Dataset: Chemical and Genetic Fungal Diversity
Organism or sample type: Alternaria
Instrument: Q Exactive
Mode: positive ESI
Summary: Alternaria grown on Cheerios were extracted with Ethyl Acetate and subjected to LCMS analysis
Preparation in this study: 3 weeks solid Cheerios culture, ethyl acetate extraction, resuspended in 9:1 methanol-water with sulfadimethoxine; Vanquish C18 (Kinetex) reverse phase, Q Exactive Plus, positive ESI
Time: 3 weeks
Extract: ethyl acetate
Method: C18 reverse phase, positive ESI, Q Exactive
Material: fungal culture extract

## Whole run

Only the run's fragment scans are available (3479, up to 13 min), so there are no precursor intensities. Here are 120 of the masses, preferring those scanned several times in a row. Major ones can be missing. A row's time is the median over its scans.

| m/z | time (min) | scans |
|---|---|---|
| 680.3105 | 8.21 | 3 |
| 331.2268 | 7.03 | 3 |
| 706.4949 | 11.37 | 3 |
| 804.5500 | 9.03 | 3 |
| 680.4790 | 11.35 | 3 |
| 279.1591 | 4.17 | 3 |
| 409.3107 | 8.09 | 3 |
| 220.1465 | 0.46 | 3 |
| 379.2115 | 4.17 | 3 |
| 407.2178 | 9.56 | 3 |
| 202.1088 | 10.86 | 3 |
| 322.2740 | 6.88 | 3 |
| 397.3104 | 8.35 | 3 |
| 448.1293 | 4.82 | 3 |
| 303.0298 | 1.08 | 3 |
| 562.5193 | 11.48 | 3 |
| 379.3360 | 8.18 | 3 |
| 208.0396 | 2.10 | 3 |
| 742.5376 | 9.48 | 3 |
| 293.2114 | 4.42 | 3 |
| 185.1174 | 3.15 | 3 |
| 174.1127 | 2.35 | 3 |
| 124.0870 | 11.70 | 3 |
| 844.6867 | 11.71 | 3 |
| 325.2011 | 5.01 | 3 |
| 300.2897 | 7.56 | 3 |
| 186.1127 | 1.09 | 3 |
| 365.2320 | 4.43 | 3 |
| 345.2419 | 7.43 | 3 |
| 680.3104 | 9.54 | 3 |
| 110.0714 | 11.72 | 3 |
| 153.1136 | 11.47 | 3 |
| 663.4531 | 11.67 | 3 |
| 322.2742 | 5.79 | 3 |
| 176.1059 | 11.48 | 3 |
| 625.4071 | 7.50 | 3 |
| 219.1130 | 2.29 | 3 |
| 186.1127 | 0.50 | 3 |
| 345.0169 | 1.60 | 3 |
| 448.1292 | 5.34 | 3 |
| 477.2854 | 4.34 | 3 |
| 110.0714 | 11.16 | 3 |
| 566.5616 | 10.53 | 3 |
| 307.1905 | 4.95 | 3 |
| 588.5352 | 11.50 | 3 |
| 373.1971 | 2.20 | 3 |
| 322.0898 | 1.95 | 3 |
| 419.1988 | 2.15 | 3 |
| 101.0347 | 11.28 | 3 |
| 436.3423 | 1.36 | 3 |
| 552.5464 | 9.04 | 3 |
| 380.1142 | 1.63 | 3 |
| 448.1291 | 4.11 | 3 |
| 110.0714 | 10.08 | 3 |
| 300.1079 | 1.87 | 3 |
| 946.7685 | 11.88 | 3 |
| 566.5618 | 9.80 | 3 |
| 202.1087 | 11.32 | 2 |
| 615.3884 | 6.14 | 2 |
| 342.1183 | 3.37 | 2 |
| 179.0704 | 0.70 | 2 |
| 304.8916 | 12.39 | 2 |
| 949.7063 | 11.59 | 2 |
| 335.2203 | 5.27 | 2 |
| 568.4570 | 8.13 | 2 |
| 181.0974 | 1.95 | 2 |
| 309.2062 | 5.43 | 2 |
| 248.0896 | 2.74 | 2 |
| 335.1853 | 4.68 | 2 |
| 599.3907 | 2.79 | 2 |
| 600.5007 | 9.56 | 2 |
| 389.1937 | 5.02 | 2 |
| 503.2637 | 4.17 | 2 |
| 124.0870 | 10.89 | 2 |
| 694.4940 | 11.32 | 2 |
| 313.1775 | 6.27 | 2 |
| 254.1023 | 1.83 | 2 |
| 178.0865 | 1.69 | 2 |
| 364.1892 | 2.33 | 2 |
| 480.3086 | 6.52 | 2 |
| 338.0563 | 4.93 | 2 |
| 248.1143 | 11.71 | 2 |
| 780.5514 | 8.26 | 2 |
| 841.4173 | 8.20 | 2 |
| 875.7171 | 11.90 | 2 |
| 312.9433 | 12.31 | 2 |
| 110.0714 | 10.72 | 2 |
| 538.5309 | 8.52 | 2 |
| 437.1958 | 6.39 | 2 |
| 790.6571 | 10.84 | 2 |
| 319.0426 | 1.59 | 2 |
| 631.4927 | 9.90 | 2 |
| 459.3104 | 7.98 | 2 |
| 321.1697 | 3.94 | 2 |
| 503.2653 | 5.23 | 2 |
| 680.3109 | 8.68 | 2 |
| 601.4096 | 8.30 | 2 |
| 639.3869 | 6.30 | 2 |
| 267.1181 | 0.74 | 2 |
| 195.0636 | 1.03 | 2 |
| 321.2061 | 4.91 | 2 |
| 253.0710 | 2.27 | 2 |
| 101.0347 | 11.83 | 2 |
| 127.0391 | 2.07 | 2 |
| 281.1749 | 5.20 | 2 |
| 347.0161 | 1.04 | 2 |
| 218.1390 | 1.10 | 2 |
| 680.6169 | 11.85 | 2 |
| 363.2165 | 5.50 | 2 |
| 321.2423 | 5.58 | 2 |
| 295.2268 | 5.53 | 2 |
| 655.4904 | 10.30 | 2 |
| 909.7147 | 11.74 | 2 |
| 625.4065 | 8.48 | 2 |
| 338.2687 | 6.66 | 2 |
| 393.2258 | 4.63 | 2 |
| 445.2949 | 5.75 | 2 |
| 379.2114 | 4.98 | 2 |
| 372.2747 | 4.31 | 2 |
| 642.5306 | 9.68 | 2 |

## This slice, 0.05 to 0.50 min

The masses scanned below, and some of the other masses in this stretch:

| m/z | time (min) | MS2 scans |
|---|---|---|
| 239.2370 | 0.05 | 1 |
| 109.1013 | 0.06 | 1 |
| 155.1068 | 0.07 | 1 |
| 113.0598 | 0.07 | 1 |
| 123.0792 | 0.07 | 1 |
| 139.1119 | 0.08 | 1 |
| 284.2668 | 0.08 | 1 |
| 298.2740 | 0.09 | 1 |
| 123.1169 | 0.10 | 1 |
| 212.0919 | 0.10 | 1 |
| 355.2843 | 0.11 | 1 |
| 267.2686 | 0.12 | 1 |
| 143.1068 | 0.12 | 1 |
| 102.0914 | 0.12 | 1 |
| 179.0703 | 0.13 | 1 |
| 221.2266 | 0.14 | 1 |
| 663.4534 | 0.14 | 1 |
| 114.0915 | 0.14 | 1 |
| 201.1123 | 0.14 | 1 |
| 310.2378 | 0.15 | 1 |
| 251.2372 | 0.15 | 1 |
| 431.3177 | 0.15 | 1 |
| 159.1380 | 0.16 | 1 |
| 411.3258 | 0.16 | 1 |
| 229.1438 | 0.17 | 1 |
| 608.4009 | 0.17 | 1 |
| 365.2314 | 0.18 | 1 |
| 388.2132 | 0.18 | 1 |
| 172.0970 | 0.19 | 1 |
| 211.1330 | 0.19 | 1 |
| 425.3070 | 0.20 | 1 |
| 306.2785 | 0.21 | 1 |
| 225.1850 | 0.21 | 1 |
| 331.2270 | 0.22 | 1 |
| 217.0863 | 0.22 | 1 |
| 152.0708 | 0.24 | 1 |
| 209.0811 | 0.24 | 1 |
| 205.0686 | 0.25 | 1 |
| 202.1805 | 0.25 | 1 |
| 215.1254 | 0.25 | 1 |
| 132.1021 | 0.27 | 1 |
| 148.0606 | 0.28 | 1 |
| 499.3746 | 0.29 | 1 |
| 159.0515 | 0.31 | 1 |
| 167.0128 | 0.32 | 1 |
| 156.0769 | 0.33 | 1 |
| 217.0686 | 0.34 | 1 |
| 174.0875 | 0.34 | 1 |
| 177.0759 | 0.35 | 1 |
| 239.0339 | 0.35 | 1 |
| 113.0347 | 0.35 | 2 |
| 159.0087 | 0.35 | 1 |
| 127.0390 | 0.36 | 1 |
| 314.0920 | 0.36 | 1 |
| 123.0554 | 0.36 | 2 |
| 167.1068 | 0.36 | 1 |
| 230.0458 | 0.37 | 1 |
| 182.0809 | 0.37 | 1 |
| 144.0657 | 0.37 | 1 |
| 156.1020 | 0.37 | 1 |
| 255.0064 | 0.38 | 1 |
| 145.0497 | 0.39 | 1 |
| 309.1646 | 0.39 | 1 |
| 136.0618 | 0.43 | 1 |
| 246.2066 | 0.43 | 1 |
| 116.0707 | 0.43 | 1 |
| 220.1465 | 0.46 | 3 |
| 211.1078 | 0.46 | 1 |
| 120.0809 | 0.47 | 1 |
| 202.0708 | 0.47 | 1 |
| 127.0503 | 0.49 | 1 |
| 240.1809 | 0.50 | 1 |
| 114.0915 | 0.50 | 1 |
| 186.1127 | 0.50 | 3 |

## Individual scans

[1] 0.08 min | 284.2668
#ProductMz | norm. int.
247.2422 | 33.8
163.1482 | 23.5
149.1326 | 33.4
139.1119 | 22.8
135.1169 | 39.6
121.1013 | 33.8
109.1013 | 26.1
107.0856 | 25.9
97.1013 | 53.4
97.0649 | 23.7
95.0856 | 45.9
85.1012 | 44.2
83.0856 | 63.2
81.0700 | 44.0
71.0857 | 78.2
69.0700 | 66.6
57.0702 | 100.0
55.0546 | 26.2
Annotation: Small ions: 83.0856 C6H11+, 81.0700 C6H9+, 71.0857 C5H11+, 69.0700 C5H9+, 57.0702 C4H9+, 55.0546 C4H7+.

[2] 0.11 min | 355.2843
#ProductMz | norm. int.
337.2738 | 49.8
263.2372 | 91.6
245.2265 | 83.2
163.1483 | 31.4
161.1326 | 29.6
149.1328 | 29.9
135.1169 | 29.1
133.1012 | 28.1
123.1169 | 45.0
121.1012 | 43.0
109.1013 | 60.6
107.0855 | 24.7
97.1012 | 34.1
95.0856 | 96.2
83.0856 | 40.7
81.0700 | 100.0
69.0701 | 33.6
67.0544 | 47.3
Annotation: Ion C21H39O4+, likely [M+H]+ of C21H38O4; structure open.
Fragment ions:
m/z 67.0544 C5H7+
m/z 69.0701 C5H9+
m/z 81.0700 C6H9+
m/z 83.0856 C6H11+
m/z 95.0856 C7H11+
m/z 97.1012 C7H13+
m/z 107.0855 C8H11+
m/z 109.1013 C8H13+
m/z 123.1169 C9H15+
m/z 133.1012 C10H13+
m/z 135.1169 C10H15+
m/z 149.1328 C11H17+
m/z 161.1326 C12H17+
m/z 163.1483 C12H19+
m/z 245.2265 C18H29+
m/z 263.2372 C18H31O+ (loss of C3H8O3)
m/z 337.2738 C21H37O3+ (loss of H2O)

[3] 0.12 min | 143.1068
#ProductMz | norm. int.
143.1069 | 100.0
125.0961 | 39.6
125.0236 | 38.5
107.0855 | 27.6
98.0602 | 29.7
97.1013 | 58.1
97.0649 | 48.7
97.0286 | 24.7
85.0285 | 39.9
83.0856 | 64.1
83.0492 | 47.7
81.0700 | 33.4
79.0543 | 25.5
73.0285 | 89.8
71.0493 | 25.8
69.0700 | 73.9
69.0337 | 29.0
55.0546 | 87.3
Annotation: Neutral losses: H2O to 125.0961, CH2O2 to 97.1013, C2H6O to 97.0649, C2H4O2 to 83.0856. Small ions: 125.0961 C8H13O+, 98.0602 C5H8NO+, 97.1013 C7H13+, 97.0649 C6H9O+, 85.0285 C4H5O2+, 83.0856 C6H11+, 83.0492 C5H7O+, 81.0700 C6H9+, 73.0285 C3H5O2+, 71.0493 C4H7O+, 69.0700 C5H9+, 69.0337 C4H5O+, 55.0546 C4H7+.

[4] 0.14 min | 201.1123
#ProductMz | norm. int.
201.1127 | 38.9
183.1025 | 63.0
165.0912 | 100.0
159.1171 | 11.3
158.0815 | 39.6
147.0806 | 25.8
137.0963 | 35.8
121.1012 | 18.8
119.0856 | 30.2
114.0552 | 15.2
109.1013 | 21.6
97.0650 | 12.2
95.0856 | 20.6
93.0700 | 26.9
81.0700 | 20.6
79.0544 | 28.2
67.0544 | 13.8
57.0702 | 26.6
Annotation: Ion C10H17O4+, likely [M+H]+ of C10H16O4; structure open.
Fragment ions:
m/z 57.0702 C4H9+
m/z 67.0544 C5H7+
m/z 79.0544 C6H7+
m/z 81.0700 C6H9+
m/z 93.0700 C7H9+
m/z 95.0856 C7H11+
m/z 97.0650 C6H9O+
m/z 109.1013 C8H13+ (loss of C2H4O4)
m/z 119.0856 C9H11+
m/z 137.0963 C9H13O+ (loss of CH2O2 + H2O)
m/z 147.0806 C10H11O+ (loss of 3 H2O)
m/z 165.0912 C10H13O2+ (loss of 2 H2O)
m/z 183.1025 C10H15O3+ (loss of H2O)
m/z 201.1127 C10H17O4+ precursor

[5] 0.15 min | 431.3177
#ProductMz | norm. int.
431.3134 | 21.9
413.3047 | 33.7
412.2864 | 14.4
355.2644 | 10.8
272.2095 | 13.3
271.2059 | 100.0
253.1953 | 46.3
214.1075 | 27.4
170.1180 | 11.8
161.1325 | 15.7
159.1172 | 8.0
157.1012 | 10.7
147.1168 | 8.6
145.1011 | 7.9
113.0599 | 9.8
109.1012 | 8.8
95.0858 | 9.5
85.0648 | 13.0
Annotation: Small ions: 170.1180 C9H16NO2+, 161.1325 C12H17+, 159.1172 C12H15+, 157.1012 C12H13+, 147.1168 C11H15+, 145.1011 C11H13+, 113.0599 C6H9O2+, 109.1012 C8H13+, 95.0858 C7H11+, 85.0648 C5H9O+.

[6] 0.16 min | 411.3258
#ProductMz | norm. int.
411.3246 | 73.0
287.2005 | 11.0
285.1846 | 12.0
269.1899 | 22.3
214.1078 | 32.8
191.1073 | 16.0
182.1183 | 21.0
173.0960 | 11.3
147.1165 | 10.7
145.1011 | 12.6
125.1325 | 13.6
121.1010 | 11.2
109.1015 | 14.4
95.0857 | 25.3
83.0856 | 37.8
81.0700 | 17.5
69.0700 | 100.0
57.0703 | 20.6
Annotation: Ion C28H43O2+, likely [M+H]+ of C28H42O2; structure open.
Candidates for C28H42O2 [M+H]+, with the chance of each:
cyathisterone, CC(C)C(C)C=CC(C)C1CCC2C3=CC(=O)C4CC(=O)CCC4(C)C3CCC21C (0.08)
CC(C)C(C)C=CC(C)C1CCC2C3=CC=C4CC(O)CCC4(C)C3C(=O)CC21C (0.04)
none of these (0.88)
Fragment ions:
m/z 57.0703 C4H9+
m/z 69.0700 C5H9+
m/z 81.0700 C6H9+
m/z 83.0856 C6H11+
m/z 95.0857 C7H11+
m/z 109.1015 C8H13+
m/z 125.1325 C9H17+
m/z 145.1011 C11H13+
m/z 147.1165 C11H15+
m/z 173.0960 C12H13O+
m/z 191.1073 C12H15O2+
m/z 269.1899 C19H25O+
m/z 285.1846 C19H25O2+
m/z 287.2005 C19H27O2+
m/z 411.3246 C28H43O2+ precursor

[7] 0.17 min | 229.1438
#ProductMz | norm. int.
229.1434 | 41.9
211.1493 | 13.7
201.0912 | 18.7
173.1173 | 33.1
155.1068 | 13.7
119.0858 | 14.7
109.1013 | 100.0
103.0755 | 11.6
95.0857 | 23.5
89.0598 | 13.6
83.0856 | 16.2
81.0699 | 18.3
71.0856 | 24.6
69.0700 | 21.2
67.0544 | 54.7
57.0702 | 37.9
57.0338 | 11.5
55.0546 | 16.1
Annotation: Ion C12H21O4+, likely [M+H]+ of C12H20O4; structure open.
Fragment ions:
m/z 55.0546 C4H7+
m/z 57.0338 C3H5O+
m/z 57.0702 C4H9+
m/z 67.0544 C5H7+
m/z 69.0700 C5H9+
m/z 71.0856 C5H11+
m/z 81.0699 C6H9+
m/z 83.0856 C6H11+
m/z 89.0598 C4H9O2+
m/z 95.0857 C7H11+
m/z 103.0755 C5H11O2+
m/z 109.1013 C8H13+
m/z 119.0858 C9H11+
m/z 155.1068 C9H15O2+ (loss of C3H6O2)
m/z 173.1173 C9H17O3+ (loss of C3H4O)
m/z 229.1434 C12H21O4+ precursor

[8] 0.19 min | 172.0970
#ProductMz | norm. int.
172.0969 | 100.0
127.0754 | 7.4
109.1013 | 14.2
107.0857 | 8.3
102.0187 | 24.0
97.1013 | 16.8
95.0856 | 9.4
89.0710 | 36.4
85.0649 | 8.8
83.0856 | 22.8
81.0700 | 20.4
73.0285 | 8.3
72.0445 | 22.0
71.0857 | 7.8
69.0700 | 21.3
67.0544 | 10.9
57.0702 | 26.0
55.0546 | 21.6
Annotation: Ion C8H14NO3+, likely [M+H]+ of C8H13NO3; structure open.
Fragment ions:
m/z 55.0546 C4H7+
m/z 57.0702 C4H9+
m/z 67.0544 C5H7+
m/z 69.0700 C5H9+
m/z 71.0857 C5H11+
m/z 72.0445 C3H6NO+
m/z 73.0285 C3H5O2+ (loss of C5H9NO)
m/z 81.0700 C6H9+ (loss of C2H5NO3)
m/z 83.0856 C6H11+ (loss of C2H3NO3)
m/z 85.0649 C5H9O+ (loss of C3H5NO2)
m/z 95.0856 C7H11+ (loss of CH3NO3)
m/z 97.1013 C7H13+ (loss of CHNO3)
m/z 102.0187 C3H4NO3+ (loss of C5H10)
m/z 127.0754 C7H11O2+ (loss of CH3NO)
m/z 172.0969 C8H14NO3+ precursor

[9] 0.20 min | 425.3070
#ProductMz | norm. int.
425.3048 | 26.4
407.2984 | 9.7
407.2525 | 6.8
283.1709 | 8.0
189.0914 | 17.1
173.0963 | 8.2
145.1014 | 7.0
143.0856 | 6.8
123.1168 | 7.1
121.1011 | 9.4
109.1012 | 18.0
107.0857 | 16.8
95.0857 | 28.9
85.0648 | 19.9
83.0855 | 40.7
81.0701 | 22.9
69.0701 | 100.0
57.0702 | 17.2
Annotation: Ion formula probably C28H41O3+. This scan alone may not settle the call.
Fragment ions:
m/z 57.0702 C4H9+
m/z 69.0701 C5H9+
m/z 81.0701 C6H9+
m/z 83.0855 C6H11+
m/z 85.0648 C5H9O+
m/z 95.0857 C7H11+
m/z 107.0857 C8H11+
m/z 109.1012 C8H13+
m/z 123.1168 C9H15+
m/z 143.0856 C11H11+
m/z 145.1014 C11H13+
m/z 173.0963 C12H13O+
m/z 189.0914 C12H13O2+
m/z 425.3048 C28H41O3+ precursor

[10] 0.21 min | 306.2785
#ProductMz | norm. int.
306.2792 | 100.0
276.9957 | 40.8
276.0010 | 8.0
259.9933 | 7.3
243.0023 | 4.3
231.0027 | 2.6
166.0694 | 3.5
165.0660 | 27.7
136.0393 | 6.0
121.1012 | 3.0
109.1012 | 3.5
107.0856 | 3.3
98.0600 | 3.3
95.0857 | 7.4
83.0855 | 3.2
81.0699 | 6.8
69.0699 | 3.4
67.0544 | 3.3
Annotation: Ion formula probably C20H36NO+.

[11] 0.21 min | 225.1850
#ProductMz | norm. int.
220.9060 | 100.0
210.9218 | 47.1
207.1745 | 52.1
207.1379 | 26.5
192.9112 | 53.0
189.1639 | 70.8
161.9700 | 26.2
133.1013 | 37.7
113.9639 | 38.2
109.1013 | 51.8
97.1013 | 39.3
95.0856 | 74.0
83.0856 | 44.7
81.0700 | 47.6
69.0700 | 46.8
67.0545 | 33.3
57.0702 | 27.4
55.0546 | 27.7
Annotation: The ion is C14H25O2+.
Fragment ions:
m/z 55.0546 C4H7+
m/z 57.0702 C4H9+
m/z 67.0545 C5H7+
m/z 69.0700 C5H9+
m/z 81.0700 C6H9+
m/z 83.0856 C6H11+
m/z 95.0856 C7H11+
m/z 97.1013 C7H13+
m/z 109.1013 C8H13+
m/z 189.1639 C14H21+ (loss of 2 H2O)
m/z 207.1745 C14H23O+ (loss of H2O)

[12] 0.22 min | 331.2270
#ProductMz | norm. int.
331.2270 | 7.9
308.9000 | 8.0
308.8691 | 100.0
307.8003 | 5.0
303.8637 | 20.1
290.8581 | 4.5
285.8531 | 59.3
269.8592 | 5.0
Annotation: The ion is C21H31O3+. This scan alone may not settle the call. Some main peaks are unassigned, so the spectrum may be mixed.

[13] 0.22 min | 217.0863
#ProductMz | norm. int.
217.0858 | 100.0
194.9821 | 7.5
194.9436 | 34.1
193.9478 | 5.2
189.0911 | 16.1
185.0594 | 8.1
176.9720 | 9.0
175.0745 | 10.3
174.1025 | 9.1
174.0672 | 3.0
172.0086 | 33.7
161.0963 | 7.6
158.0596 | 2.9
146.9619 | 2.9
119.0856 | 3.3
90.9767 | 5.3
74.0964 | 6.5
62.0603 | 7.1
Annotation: The ion is C13H13O3+. This scan alone may not settle the call.

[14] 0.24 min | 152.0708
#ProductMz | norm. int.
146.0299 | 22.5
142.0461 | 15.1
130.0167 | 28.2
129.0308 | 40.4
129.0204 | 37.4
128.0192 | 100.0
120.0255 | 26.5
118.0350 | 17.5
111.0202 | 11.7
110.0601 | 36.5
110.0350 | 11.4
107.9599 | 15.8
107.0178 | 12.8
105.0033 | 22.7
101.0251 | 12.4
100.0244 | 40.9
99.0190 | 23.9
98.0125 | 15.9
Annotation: Ion C8H10NO2+, likely [M+H]+ of C8H9NO2; structure open. Some main peaks are unassigned, so the spectrum may be mixed.

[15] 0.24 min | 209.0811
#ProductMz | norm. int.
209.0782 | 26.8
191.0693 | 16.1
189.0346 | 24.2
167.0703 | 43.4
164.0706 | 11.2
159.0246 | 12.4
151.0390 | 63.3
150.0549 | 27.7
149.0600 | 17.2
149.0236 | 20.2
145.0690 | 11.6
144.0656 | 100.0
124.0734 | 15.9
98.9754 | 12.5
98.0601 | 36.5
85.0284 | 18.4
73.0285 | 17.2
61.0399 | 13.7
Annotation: Ion formula probably C11H13O4+. This scan alone may not settle the call. Some main peaks are unassigned, so the spectrum may be mixed.

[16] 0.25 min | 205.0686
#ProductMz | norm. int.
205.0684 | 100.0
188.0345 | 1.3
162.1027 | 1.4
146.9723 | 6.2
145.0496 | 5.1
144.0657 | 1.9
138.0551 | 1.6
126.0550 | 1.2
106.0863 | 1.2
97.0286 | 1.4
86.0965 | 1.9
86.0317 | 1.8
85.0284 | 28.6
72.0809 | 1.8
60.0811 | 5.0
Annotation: [M+Na]+ of C6H14O6; probably Mannitol, OCC(O)C(O)C(O)C(O)CO or a near isomer. Class: Organooxygen compounds.
Fragment ions:
m/z 85.0284 C4H5O2+
m/z 97.0286 C5H5O2+
m/z 145.0496 C6H9O4+
m/z 205.0684 C6H14NaO6+ precursor

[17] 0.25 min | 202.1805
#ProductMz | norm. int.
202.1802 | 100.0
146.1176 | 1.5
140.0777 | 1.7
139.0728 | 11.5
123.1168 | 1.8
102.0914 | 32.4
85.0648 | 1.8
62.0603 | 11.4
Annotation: [M+H]+ of C11H23NO2, probably 4-Hydroxy-1-(2-hydroxyethyl)-2,2,6,6-tetramethylpiperidine, CC1(C)CC(O)CC(C)(C)N1CCO.
Candidates for C11H23NO2 [M+H]+, with the chance of each:
4-Hydroxy-1-(2-hydroxyethyl)-2,2,6,6-tetramethylpiperidine, CC1(C)CC(O)CC(C)(C)N1CCO (0.77)
1-(2-hydroxyethyl)-2,2,5,6-tetramethylpiperidin-4-ol, CC1C(O)CC(C)(C)N(CCO)C1C (0.04)
1-(2-hydroxyethyl)-2,2,5,5-tetramethylpiperidin-4-ol, CC1(C)CN(CCO)C(C)(C)CC1O (0.04)
none of these (0.15)
Fragment ions:
m/z 62.0603 C2H8NO+
m/z 85.0648 C5H9O+
m/z 102.0914 C5H12NO+
m/z 123.1168 C9H15+
m/z 146.1176 C7H16NO2+ (loss of C4H8)
m/z 202.1802 C11H24NO2+ precursor

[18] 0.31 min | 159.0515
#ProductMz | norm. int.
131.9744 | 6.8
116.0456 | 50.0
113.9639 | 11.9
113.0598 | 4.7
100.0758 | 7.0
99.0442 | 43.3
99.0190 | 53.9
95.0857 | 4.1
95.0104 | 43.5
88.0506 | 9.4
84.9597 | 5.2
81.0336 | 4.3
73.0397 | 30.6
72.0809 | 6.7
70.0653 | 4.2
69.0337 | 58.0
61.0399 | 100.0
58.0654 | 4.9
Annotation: Ion C4H7N4O3+, likely [M+H]+ of C4H6N4O3; structure open.
Candidates for C4H6N4O3 [M+H]+, with the chance of each:
Allantoin, NC(=O)NC1N=C(O)N=C1O (0.45)
6-amino-5-nitroso-1,3-diazinane-2,4-dione, NC1NC(=O)NC(=O)C1N=O (0.06)
(5-hydroxy-2-oxo-1H-imidazol-3-yl)urea, NC(=O)Nn1cc(O)[nH]c1=O (0.04)
none of these (0.45)
Fragment ions:
m/z 73.0397 C2H5N2O+ (loss of C2H2N2O2)
m/z 99.0190 C3H3N2O2+ (loss of CH4N2O)
m/z 116.0456 C3H6N3O2+ (loss of HNCO)

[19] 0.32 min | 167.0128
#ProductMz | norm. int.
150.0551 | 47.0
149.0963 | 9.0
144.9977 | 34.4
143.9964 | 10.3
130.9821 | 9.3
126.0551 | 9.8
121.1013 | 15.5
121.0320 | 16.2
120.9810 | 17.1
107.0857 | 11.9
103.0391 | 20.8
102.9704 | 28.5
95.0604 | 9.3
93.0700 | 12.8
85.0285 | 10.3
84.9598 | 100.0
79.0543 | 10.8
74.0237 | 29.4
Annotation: Likely inorganic or metal-containing ion. This scan alone may not settle the call.

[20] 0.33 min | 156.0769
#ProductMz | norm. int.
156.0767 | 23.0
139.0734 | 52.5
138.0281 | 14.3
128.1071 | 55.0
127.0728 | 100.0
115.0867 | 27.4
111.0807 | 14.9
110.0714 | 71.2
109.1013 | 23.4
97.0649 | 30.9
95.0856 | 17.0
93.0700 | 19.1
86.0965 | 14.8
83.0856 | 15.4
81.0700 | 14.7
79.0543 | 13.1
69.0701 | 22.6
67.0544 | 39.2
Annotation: Ion C6H10N3O2+, likely [M+H]+ of C6H9N3O2; structure open.

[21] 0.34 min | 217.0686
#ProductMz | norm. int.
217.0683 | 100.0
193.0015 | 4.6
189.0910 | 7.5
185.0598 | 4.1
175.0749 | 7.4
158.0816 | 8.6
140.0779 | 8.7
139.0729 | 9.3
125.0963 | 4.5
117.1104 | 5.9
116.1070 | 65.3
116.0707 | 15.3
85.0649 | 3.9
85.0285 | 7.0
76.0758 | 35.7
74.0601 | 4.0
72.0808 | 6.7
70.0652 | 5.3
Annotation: Ion formula probably C7H14NaO6+. This scan alone may not settle the call.

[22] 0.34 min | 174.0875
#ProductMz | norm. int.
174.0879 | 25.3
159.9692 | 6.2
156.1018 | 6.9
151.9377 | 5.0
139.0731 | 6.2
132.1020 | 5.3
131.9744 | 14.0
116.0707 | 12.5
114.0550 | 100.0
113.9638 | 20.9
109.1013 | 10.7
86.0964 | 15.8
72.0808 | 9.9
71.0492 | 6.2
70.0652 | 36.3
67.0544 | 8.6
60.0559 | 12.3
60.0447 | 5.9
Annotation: Ion C6H12N3O3+, likely [M+H]+ of C6H11N3O3; structure open.
Candidates for C6H11N3O3 [M+H]+, with the chance of each:
2-oxoarginine, N=C(N)NCCCC(=O)C(=O)O (0.53)
none of these (0.47)
Fragment ions:
m/z 60.0447 C2H6NO+
m/z 67.0544 C5H7+
m/z 70.0652 C4H8N+
m/z 71.0492 C4H7O+
m/z 72.0808 C4H10N+
m/z 86.0964 C5H12N+ (loss of CN2O3)
m/z 114.0550 C5H8NO2+ (loss of CH4N2O)
m/z 116.0707 C5H10NO2+ (loss of CH2N2O)
m/z 174.0879 C6H12N3O3+ precursor

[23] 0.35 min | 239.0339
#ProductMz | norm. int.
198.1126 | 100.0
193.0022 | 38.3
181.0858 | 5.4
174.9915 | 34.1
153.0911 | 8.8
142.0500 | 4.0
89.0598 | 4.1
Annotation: Likely metal adduct ion.

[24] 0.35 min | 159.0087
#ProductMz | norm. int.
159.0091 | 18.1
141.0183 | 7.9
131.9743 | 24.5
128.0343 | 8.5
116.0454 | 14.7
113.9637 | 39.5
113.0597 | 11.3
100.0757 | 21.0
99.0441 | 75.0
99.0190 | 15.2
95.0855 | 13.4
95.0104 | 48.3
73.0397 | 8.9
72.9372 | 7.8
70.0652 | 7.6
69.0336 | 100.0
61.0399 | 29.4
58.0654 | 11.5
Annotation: The ion is C4H8NaO3S+. Another ion of the same compound would help confirm this.

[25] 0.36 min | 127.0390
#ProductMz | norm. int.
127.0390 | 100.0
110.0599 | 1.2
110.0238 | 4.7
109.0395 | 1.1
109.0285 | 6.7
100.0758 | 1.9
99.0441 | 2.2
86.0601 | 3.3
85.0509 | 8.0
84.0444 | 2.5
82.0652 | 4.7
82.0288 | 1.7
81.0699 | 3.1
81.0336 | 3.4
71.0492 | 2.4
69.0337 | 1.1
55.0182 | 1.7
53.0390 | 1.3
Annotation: The ion is C6H7O3+.

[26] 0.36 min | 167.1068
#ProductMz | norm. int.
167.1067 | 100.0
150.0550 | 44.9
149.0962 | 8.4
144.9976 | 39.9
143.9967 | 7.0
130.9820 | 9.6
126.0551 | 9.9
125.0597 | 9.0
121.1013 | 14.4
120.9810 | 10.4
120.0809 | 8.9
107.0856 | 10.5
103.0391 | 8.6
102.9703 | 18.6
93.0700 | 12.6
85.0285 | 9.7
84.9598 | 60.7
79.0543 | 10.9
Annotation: Neutral losses: H2O to 149.0962, C3H6 to 125.0597, C2H4O2 to 107.0856. Small ions: 149.0962 C10H13O+, 125.0597 C7H9O2+, 120.0809 C8H10N+, 107.0856 C8H11+, 93.0700 C7H9+, 85.0285 C4H5O2+, 79.0543 C6H7+.

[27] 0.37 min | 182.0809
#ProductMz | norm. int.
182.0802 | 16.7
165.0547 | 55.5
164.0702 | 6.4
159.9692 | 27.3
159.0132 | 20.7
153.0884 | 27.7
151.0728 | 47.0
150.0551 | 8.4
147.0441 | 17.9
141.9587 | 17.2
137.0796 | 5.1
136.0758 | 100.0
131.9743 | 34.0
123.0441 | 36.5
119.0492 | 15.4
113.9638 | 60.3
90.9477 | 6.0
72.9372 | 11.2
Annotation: Tentatively Tyrosine, NC(Cc1ccc(O)cc1)C(=O)O (C9H11NO3, [M+H]+). Some main peaks are unassigned, so the spectrum may be mixed.

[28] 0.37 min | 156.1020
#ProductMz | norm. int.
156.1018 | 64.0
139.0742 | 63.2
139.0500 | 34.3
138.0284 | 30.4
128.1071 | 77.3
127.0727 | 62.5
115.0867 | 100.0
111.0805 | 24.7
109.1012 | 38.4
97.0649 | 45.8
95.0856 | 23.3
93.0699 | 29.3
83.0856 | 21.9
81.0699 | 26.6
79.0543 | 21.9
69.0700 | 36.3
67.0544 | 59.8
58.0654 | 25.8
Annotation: The ion is C8H14NO2+.
Candidates for C8H13NO2 [M+H]+, with the chance of each:
Bemegride, CCC1(C)CC(=O)NC(=O)C1 (0.23)
none of these (0.77)
Fragment ions:
m/z 58.0654 C3H8N+ (loss of C5H6O2)
m/z 67.0544 C5H7+ (loss of C3H7NO2)
m/z 69.0700 C5H9+ (loss of C3H5NO2)
m/z 79.0543 C6H7+ (loss of C2H7NO2)
m/z 81.0699 C6H9+ (loss of C2H5NO2)
m/z 83.0856 C6H11+ (loss of C2H3NO2)
m/z 93.0699 C7H9+ (loss of CH5NO2)
m/z 95.0856 C7H11+ (loss of CH3NO2)
m/z 97.0649 C6H9O+ (loss of C2H5NO)
m/z 111.0805 C7H11O+ (loss of CH3NO)
m/z 128.1071 C7H14NO+ (loss of CO)
m/z 156.1018 C8H14NO2+ precursor

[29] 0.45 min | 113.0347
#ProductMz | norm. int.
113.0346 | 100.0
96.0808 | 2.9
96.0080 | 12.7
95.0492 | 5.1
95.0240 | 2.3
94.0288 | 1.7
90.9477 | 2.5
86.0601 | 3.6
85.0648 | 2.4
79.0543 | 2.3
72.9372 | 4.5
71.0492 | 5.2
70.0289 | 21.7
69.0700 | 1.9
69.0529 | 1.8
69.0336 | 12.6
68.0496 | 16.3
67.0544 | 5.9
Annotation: [M+H]+ of C4H4N2O2, probably Uracil, O=c1cc[nH]c(=O)[nH]1.

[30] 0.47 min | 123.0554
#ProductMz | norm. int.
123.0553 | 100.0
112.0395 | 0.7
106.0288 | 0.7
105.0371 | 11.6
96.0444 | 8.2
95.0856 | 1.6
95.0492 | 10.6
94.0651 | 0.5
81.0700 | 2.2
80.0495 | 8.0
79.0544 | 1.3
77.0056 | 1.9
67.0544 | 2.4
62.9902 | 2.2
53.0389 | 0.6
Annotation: Nicotinamide, NC(=O)c1cccnc1; C6H6N2O, [M+H]+. No standard was run.

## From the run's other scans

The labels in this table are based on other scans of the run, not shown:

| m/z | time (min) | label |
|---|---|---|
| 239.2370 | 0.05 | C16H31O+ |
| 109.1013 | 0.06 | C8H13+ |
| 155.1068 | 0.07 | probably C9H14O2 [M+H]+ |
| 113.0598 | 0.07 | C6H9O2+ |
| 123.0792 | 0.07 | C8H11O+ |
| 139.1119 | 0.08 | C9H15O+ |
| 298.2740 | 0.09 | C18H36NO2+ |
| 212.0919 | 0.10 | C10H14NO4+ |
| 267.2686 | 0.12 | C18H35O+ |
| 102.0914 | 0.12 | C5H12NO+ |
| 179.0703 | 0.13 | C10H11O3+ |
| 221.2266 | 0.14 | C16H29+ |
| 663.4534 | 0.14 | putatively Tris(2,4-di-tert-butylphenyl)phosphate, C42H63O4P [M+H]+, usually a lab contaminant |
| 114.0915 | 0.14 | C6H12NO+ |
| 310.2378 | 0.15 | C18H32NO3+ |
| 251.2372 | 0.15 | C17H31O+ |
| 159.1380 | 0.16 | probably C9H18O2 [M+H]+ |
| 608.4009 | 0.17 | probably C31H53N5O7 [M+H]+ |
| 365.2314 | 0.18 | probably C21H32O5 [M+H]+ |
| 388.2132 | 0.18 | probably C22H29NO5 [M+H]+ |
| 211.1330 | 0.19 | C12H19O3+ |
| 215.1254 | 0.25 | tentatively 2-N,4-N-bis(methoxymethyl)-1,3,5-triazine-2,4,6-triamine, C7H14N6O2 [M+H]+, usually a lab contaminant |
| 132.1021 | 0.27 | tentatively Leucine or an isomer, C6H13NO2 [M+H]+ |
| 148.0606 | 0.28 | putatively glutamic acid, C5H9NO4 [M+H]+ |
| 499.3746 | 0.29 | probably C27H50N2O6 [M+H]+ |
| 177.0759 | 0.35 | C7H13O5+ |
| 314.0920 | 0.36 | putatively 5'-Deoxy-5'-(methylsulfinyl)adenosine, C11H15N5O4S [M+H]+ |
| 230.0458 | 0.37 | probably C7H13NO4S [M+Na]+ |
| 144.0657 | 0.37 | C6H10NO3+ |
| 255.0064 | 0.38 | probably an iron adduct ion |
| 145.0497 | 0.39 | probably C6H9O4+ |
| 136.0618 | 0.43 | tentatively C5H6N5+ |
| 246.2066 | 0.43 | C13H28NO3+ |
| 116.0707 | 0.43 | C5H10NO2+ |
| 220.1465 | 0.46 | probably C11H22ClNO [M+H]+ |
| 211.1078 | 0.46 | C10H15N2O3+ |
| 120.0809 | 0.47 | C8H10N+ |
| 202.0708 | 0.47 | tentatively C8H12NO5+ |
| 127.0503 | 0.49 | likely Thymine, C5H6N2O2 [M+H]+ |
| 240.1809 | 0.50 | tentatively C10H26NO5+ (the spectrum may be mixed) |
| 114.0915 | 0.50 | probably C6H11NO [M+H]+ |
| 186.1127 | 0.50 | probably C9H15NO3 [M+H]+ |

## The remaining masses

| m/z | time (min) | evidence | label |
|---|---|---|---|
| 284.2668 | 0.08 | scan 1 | unlabelled |
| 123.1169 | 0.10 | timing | probably [M+H-2H2O]+ of the molecule that gives 159.1380 (C9H18O2) |
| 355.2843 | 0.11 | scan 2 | probably C21H38O4 [M+H]+ |
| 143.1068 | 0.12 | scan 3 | unlabelled |
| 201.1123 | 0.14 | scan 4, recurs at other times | probably C10H16O4 [M+H]+ (perhaps background, or a peak's tail) |
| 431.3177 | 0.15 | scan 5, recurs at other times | unlabelled (perhaps background, or a peak's tail) |
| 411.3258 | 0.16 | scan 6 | probably C28H42O2 [M+H]+ |
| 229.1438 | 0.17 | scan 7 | probably C12H20O4 [M+H]+ |
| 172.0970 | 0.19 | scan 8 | probably C8H13NO3 [M+H]+ |
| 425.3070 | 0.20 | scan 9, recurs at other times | tentatively C28H41O3+ (perhaps background, or a peak's tail) |
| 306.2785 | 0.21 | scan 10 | tentatively C20H36NO+ |
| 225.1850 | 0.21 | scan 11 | C14H25O2+ |
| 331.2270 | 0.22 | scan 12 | probably C21H31O3+ (the spectrum may be mixed) |
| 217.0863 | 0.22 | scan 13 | probably C13H13O3+ |
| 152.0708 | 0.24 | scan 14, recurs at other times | probably C8H9NO2 [M+H]+ (the spectrum may be mixed) (perhaps background, or a peak's tail) |
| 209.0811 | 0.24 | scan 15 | tentatively C11H13O4+ (the spectrum may be mixed) |
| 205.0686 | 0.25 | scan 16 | likely Mannitol or an isomer, C6H14O6 [M+Na]+ |
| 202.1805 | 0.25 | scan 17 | likely 4-Hydroxy-1-(2-hydroxyethyl)-2,2,6,6-tetramethylpiperidine, C11H23NO2 [M+H]+, usually a lab contaminant |
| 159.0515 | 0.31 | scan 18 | probably C4H6N4O3 [M+H]+ |
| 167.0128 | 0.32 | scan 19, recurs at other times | probably an inorganic or metal-containing ion (perhaps background, or a peak's tail) |
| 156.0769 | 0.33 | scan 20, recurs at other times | probably C6H9N3O2 [M+H]+ (perhaps background, or a peak's tail) |
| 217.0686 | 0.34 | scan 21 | tentatively C7H14NaO6+ |
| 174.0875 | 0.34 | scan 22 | probably C6H11N3O3 [M+H]+ |
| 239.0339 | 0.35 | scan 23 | probably a metal adduct ion |
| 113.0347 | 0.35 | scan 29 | likely Uracil, C4H4N2O2 [M+H]+ |
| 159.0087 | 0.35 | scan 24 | probably C4H8NaO3S+ |
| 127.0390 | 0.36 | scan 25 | probably C6H7O3+ |
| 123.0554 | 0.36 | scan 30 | likely Nicotinamide, C6H6N2O [M+H]+ |
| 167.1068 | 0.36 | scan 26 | unlabelled |
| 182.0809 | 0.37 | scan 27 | tentatively Tyrosine, C9H11NO3 [M+H]+ (the spectrum may be mixed) |
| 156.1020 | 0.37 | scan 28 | C8H14NO2+ |
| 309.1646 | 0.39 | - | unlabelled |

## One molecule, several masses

- At 0.16 min, 2 masses probably come from one molecule, C9H18O2: 159.1380 [M+H]+ and 123.1169 [M+H-2H2O]+.